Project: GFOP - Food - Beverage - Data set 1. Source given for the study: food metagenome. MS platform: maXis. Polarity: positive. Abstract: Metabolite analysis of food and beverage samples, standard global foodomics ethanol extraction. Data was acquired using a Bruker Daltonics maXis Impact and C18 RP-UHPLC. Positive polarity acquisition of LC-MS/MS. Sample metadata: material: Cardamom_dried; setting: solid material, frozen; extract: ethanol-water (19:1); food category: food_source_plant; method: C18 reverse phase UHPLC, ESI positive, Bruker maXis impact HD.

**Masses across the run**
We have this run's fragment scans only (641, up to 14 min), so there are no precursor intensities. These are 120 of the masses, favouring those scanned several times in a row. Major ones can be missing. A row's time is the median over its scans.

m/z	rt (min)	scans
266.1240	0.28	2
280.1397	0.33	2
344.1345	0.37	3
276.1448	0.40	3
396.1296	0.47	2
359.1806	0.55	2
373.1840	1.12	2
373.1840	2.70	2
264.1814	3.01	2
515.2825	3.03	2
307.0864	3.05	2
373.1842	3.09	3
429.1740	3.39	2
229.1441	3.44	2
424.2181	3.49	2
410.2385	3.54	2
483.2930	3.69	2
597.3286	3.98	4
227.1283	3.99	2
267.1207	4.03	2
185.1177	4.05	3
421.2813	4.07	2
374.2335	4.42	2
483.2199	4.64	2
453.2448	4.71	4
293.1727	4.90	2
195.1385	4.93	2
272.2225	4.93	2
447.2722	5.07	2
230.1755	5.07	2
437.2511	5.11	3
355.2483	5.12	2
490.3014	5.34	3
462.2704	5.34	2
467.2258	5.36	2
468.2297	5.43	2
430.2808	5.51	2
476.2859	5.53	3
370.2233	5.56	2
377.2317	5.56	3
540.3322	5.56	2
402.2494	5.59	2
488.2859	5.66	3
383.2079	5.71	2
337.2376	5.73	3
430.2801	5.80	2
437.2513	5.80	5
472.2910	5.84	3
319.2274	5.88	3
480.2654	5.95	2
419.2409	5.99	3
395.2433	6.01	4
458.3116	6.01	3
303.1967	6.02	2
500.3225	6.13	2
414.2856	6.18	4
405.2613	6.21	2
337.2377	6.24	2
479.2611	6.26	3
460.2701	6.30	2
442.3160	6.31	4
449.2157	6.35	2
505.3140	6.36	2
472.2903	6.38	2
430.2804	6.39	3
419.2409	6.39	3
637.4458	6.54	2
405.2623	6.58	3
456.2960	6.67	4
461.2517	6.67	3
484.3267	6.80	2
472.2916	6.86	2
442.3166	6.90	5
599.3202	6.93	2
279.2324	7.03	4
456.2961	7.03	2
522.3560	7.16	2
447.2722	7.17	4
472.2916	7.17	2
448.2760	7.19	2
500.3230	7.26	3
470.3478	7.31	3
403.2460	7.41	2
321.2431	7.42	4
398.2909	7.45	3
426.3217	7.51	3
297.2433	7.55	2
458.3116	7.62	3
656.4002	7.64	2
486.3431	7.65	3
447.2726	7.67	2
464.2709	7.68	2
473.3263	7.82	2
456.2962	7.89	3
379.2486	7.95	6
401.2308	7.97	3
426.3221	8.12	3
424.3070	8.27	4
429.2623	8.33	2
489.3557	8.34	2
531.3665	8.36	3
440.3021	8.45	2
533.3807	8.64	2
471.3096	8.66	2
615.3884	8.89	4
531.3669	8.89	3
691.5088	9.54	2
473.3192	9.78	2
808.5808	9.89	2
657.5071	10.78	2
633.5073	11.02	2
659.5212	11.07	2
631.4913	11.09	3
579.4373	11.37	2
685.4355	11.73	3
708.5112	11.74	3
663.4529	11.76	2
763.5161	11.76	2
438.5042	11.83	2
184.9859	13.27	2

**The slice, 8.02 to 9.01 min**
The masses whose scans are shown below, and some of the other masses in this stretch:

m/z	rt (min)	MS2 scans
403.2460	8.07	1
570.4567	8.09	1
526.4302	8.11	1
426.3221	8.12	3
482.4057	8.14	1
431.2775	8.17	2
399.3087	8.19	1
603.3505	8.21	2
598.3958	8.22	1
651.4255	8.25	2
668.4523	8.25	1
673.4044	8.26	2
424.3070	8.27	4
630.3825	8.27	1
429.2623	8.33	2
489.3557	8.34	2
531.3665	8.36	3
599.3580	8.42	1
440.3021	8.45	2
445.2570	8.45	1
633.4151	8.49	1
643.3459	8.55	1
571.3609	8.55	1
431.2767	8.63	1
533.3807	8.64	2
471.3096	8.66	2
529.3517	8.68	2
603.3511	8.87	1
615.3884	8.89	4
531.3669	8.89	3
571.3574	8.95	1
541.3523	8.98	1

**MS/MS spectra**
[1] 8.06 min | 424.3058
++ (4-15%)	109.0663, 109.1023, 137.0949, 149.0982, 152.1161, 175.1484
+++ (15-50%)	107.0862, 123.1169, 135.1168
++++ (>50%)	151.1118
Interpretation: Ion formula C24H42NO5+; adduct and structure open. Estimated probability 0.96.
Assigned peaks:
  175.1484 C13H19+
  109.1023 C8H13+
  107.0862 C8H11+

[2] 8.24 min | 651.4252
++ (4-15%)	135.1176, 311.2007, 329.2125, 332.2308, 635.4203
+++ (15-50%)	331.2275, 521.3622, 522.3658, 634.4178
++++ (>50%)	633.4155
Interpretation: Precursor loses H2O to 633.4155. Ranked ion formulas (unconfirmed): C35H59N2O9+ 0.15. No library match.

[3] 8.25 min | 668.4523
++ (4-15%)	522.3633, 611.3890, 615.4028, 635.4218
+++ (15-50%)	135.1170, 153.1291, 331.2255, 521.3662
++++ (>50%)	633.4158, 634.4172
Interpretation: Precursor loses H2O + NH3 to 633.4158. No formula scored well. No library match.

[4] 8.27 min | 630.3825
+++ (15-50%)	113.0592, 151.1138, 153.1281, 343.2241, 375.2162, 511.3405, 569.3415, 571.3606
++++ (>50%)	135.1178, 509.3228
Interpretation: No formula scored well. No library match.

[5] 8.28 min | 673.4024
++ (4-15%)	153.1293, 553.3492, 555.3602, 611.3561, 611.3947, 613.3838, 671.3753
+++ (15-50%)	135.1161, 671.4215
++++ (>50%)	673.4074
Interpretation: Precursor loses C2H4O2 to 613.3838. No formula scored well. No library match.

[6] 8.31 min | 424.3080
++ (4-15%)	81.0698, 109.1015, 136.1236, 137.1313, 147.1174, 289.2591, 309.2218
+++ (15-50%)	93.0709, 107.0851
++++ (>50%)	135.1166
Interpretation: Best ion formula, uncertain: C24H42NO5+. Estimated probability 0.65.
Assigned peaks:
  309.2218 C22H29O+
  147.1174 C11H15+
  109.1015 C8H13+
  107.0851 C8H11+
  93.0709 C7H9+
  81.0698 C6H9+

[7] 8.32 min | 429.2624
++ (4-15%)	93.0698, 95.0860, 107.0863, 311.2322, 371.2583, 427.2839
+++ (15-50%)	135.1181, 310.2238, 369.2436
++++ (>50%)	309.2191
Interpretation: C24H38NaO5+; most likely C24H38O5 as [M+Na]+. No structure assigned. Estimated probability 0.97. Likely class: Prenol lipids.
Assigned peaks:
  369.2436 C24H33O3+
  309.2191 C20H30NaO+
  107.0863 C8H11+
  95.0860 C7H11+
  93.0698 C7H9+

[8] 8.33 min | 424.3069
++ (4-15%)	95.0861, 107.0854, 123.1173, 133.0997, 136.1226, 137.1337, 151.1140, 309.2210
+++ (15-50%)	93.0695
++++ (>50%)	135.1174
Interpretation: Comes out with scan 7, and the two masses fit one molecule, C24H38O5, as [M+Na]+ there and [M+NH4]+ here. So this ion is probably C24H42NO5+.
Assigned peaks:
  309.2210 C22H29O+
  137.1337 C10H17+
  107.0854 C8H11+
  95.0861 C7H11+
  93.0695 C7H9+

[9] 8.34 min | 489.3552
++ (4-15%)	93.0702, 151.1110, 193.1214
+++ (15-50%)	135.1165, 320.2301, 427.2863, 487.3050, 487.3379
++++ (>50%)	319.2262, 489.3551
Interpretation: Fragments with one fitting formula: 93.0702 C7H9+. No formula scored well. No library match.

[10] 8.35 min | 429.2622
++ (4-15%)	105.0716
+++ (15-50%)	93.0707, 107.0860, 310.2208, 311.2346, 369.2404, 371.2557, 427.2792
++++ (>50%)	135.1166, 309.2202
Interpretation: C24H38NaO5+; most likely C24H38O5 as [M+Na]+. No structure assigned. Estimated probability 0.95. Likely class: Prenol lipids.
Assigned peaks:
  371.2557 C22H36NaO3+ (loss of C2H2O2)
  369.2404 C22H34NaO3+ (loss of C2H4O2)
  311.2346 C20H32NaO+
  309.2202 C20H30NaO+
  107.0860 C8H11+
  93.0707 C7H9+

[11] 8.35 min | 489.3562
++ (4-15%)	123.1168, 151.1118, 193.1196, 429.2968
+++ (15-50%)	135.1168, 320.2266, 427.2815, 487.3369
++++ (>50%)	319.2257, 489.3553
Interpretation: No formula scored well. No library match.

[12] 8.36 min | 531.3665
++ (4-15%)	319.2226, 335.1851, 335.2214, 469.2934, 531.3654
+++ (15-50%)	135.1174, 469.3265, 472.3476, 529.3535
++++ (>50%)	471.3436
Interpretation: C30H52NaO6+; most likely C30H52O6 as [M+Na]+. No structure assigned.

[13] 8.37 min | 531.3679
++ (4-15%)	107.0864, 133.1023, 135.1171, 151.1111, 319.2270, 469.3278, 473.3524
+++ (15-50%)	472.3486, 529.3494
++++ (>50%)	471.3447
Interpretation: C30H52NaO6+; most likely C30H52O6 as [M+Na]+. No structure assigned. Estimated probability 0.83.
Assigned peaks:
  471.3447 C28H48NaO4+ (loss of C2H4O2)
  319.2270 C20H31O3+
  107.0864 C8H11+

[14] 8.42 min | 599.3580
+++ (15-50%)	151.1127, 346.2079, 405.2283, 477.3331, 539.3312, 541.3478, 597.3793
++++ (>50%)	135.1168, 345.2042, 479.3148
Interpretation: C33H52NaO8+; most likely C33H52O8 as [M+Na]+. No structure assigned. Estimated probability 0.74.
Assigned peaks:
  405.2283 C23H33O6+
  345.2042 C19H30NaO4+

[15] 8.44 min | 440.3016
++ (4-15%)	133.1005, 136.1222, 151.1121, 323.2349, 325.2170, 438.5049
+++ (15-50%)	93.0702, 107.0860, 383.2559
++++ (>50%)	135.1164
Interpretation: C24H42NO6+; most likely C24H38O6 as [M+NH4]+. No structure assigned. This ion alone may not settle the call. Estimated probability 0.85.
Assigned peaks:
  325.2170 C22H29O2+
  107.0860 C8H11+
  93.0702 C7H9+

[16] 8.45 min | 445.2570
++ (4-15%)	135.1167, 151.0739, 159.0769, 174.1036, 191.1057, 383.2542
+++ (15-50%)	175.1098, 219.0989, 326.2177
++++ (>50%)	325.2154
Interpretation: Comes out with scan 15, and the two masses fit one molecule, C24H38O6, as [M+NH4]+ there and [M+Na]+ here. That would make the ion C24H38NaO6+.
Assigned peaks:
  325.2154 C20H30NaO2+
  219.0989 C11H16NaO3+
  191.1057 C10H16NaO2+
  175.1098 C10H16NaO+
  151.0739 C7H12NaO2+

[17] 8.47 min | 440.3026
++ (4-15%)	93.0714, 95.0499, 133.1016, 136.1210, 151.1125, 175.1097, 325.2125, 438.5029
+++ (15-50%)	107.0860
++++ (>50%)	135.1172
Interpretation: Best ion formula, uncertain: C24H42NO6+. Estimated probability 0.51.
Assigned peaks:
  107.0860 C8H11+
  95.0499 C6H7O+

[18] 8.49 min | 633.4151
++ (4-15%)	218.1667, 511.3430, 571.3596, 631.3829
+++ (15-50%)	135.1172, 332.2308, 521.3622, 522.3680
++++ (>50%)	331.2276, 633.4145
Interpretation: No formula scored well. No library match.

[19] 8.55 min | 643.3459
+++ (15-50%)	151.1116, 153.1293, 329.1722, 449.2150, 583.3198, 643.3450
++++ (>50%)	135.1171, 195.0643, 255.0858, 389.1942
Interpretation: Best ion formula, uncertain: C34H52NaO10+. Estimated probability 0.78.
Assigned peaks:
  643.3450 C34H52NaO10+ precursor
  449.2150 C22H34NaO8+
  389.1942 C20H30NaO6+
  329.1722 C18H26NaO4+
  255.0858 C10H16NaO6+
  195.0643 C8H12NaO4+

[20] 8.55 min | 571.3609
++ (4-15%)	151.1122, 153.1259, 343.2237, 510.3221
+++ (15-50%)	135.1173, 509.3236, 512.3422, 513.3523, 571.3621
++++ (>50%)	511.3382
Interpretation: C32H52NaO7+; most likely C32H52O7 as [M+Na]+. No structure assigned.

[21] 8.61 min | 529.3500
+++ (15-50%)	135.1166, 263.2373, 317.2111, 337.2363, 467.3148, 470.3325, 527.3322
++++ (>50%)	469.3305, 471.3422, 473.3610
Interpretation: Best ion formula, uncertain: C30H50NaO6+. Estimated probability 0.61.
Assigned peaks:
  473.3610 C28H50NaO4+ (loss of C2O2)
  469.3305 C28H46NaO4+ (loss of C2H4O2)
  337.2363 C18H34NaO4+
  263.2373 C18H31O+

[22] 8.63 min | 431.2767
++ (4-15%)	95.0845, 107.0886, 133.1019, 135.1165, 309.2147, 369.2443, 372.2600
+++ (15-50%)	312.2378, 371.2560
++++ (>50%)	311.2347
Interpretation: C24H40NaO5+; most likely C24H40O5 as [M+Na]+. No structure assigned. Estimated probability 0.91.
Assigned peaks:
  371.2560 C22H36NaO3+ (loss of C2H4O2)
  311.2347 C20H32NaO+

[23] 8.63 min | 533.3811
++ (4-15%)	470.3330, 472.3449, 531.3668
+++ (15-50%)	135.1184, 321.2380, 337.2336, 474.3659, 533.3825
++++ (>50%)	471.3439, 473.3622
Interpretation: Precursor loses C2H4O2 to 473.3622. No formula scored well. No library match.

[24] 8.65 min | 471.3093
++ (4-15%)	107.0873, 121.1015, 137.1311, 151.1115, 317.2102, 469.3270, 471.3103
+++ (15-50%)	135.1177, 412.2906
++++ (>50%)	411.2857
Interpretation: No formula scored well. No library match.

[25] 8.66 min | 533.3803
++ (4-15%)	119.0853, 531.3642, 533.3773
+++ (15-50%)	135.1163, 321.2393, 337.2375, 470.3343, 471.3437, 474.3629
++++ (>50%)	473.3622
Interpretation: Fragments with one fitting formula: 119.0853 C9H11+. No formula scored well. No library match.

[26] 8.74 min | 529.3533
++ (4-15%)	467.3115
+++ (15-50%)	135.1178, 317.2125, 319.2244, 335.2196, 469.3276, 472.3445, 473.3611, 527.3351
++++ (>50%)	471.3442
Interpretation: Best ion formula, uncertain: C30H50NaO6+. Estimated probability 0.61.
Assigned peaks:
  473.3611 C28H50NaO4+ (loss of C2O2)
  471.3442 C28H48NaO4+ (loss of C2H2O2)
  335.2196 C18H32NaO4+
  319.2244 C18H32NaO3+
  317.2125 C20H29O3+

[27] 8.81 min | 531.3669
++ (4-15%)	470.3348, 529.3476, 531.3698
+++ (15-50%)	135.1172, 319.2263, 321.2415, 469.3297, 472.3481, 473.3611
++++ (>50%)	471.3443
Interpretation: C30H52NaO6+; most likely C30H52O6 as [M+Na]+. No structure assigned. Estimated probability 0.84.
Assigned peaks:
  531.3698 C30H52NaO6+ precursor
  473.3611 C28H50NaO4+ (loss of C2H2O2)
  471.3443 C28H48NaO4+ (loss of C2H4O2)
  469.3297 C28H46NaO4+ (loss of C2H6O2)
  321.2415 C18H34NaO3+

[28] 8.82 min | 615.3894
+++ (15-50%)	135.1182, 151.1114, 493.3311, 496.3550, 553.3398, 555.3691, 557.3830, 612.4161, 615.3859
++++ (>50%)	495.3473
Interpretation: C34H56NaO8+; most likely C34H56O8 as [M+Na]+. No structure assigned. This scan alone may not settle the call. Estimated probability 0.82.

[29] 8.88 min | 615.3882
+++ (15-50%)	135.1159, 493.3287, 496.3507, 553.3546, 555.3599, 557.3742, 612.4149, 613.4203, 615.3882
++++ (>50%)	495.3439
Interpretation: C34H56NaO8+; most likely C34H56O8 as [M+Na]+. No structure assigned.

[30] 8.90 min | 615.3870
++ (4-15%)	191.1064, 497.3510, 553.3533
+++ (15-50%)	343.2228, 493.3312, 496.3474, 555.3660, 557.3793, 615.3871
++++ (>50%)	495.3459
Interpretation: C34H56NaO8+; most likely C34H56O8 as [M+Na]+. No structure assigned. Estimated probability 0.87.
Assigned peaks:
  555.3660 C32H52NaO6+ (loss of C2H4O2)
  495.3459 C30H48NaO4+
  191.1064 C12H15O2+

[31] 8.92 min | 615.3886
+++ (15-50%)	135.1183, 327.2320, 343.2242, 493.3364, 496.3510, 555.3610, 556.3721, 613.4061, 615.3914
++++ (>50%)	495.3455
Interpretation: C34H56NaO8+; most likely C34H56O8 as [M+Na]+. No structure assigned. This scan alone may not settle the call. Estimated probability 0.85.
Assigned peaks:
  615.3914 C34H56NaO8+ precursor
  495.3455 C30H48NaO4+
  343.2242 C20H32NaO3+

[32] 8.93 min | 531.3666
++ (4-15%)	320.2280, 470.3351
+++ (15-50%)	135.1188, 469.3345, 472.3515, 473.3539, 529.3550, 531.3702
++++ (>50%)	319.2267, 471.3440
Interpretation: C30H52NaO6+; most likely C30H52O6 as [M+Na]+. No structure assigned. Estimated probability 0.86.
Assigned peaks:
  531.3702 C30H52NaO6+ precursor
  471.3440 C28H48NaO4+ (loss of C2H4O2)

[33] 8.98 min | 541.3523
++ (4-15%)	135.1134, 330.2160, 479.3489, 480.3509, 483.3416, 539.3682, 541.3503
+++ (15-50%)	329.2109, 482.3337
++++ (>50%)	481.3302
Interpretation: Precursor loses C2H4O2 to 481.3302. No formula scored well. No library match.

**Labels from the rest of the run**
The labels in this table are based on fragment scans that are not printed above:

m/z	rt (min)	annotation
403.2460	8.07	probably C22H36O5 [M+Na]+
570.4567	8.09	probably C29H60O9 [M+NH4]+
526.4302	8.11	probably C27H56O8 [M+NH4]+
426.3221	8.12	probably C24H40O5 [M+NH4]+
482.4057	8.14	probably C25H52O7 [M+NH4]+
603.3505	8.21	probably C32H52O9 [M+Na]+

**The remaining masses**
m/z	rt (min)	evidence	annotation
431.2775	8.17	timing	probably [M+Na]+ of the molecule that gives 426.3221 (C24H40O5)
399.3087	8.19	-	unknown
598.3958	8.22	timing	probably [M+NH4]+ of the molecule that gives 603.3505 (C32H52O9)
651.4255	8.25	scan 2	unknown
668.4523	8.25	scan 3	unknown
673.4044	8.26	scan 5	unknown
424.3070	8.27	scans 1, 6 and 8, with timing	probably [M+NH4]+ of the molecule that gives 429.2623 (C24H38O5)
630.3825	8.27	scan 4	unknown
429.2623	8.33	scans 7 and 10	probably C24H38O5 [M+Na]+
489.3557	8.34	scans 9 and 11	unknown
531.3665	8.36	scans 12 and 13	probably C30H52O6 [M+Na]+
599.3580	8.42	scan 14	probably C33H52O8 [M+Na]+
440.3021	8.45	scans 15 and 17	probably C24H38O6 [M+NH4]+
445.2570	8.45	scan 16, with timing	probably [M+Na]+ of the molecule that gives 440.3021 (C24H38O6)
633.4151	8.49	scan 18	unknown
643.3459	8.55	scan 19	tentatively C34H52NaO10+
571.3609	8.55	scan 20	probably C32H52O7 [M+Na]+
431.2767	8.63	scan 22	probably C24H40O5 [M+Na]+
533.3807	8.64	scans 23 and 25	unknown
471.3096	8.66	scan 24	unknown
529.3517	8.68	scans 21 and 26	tentatively C30H50NaO6+
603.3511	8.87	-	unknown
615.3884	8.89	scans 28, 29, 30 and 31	probably C34H56O8 [M+Na]+
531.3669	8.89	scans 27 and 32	probably C30H52O6 [M+Na]+
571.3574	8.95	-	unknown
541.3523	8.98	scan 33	unknown

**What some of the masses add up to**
- At 8.12 min, 2 masses probably come from one molecule, C24H40O5: 426.3221 [M+NH4]+ and 431.2775 [M+Na]+.
- At 8.21 min, 2 masses probably come from one molecule, C32H52O9: 603.3505 [M+Na]+ and 598.3958 [M+NH4]+.
- At 8.33 min, 2 masses probably come from one molecule, C24H38O5: 429.2623 [M+Na]+ and 424.3070 [M+NH4]+.
- At 8.45 min, 2 masses probably come from one molecule, C24H38O6: 440.3021 [M+NH4]+ and 445.2570 [M+Na]+.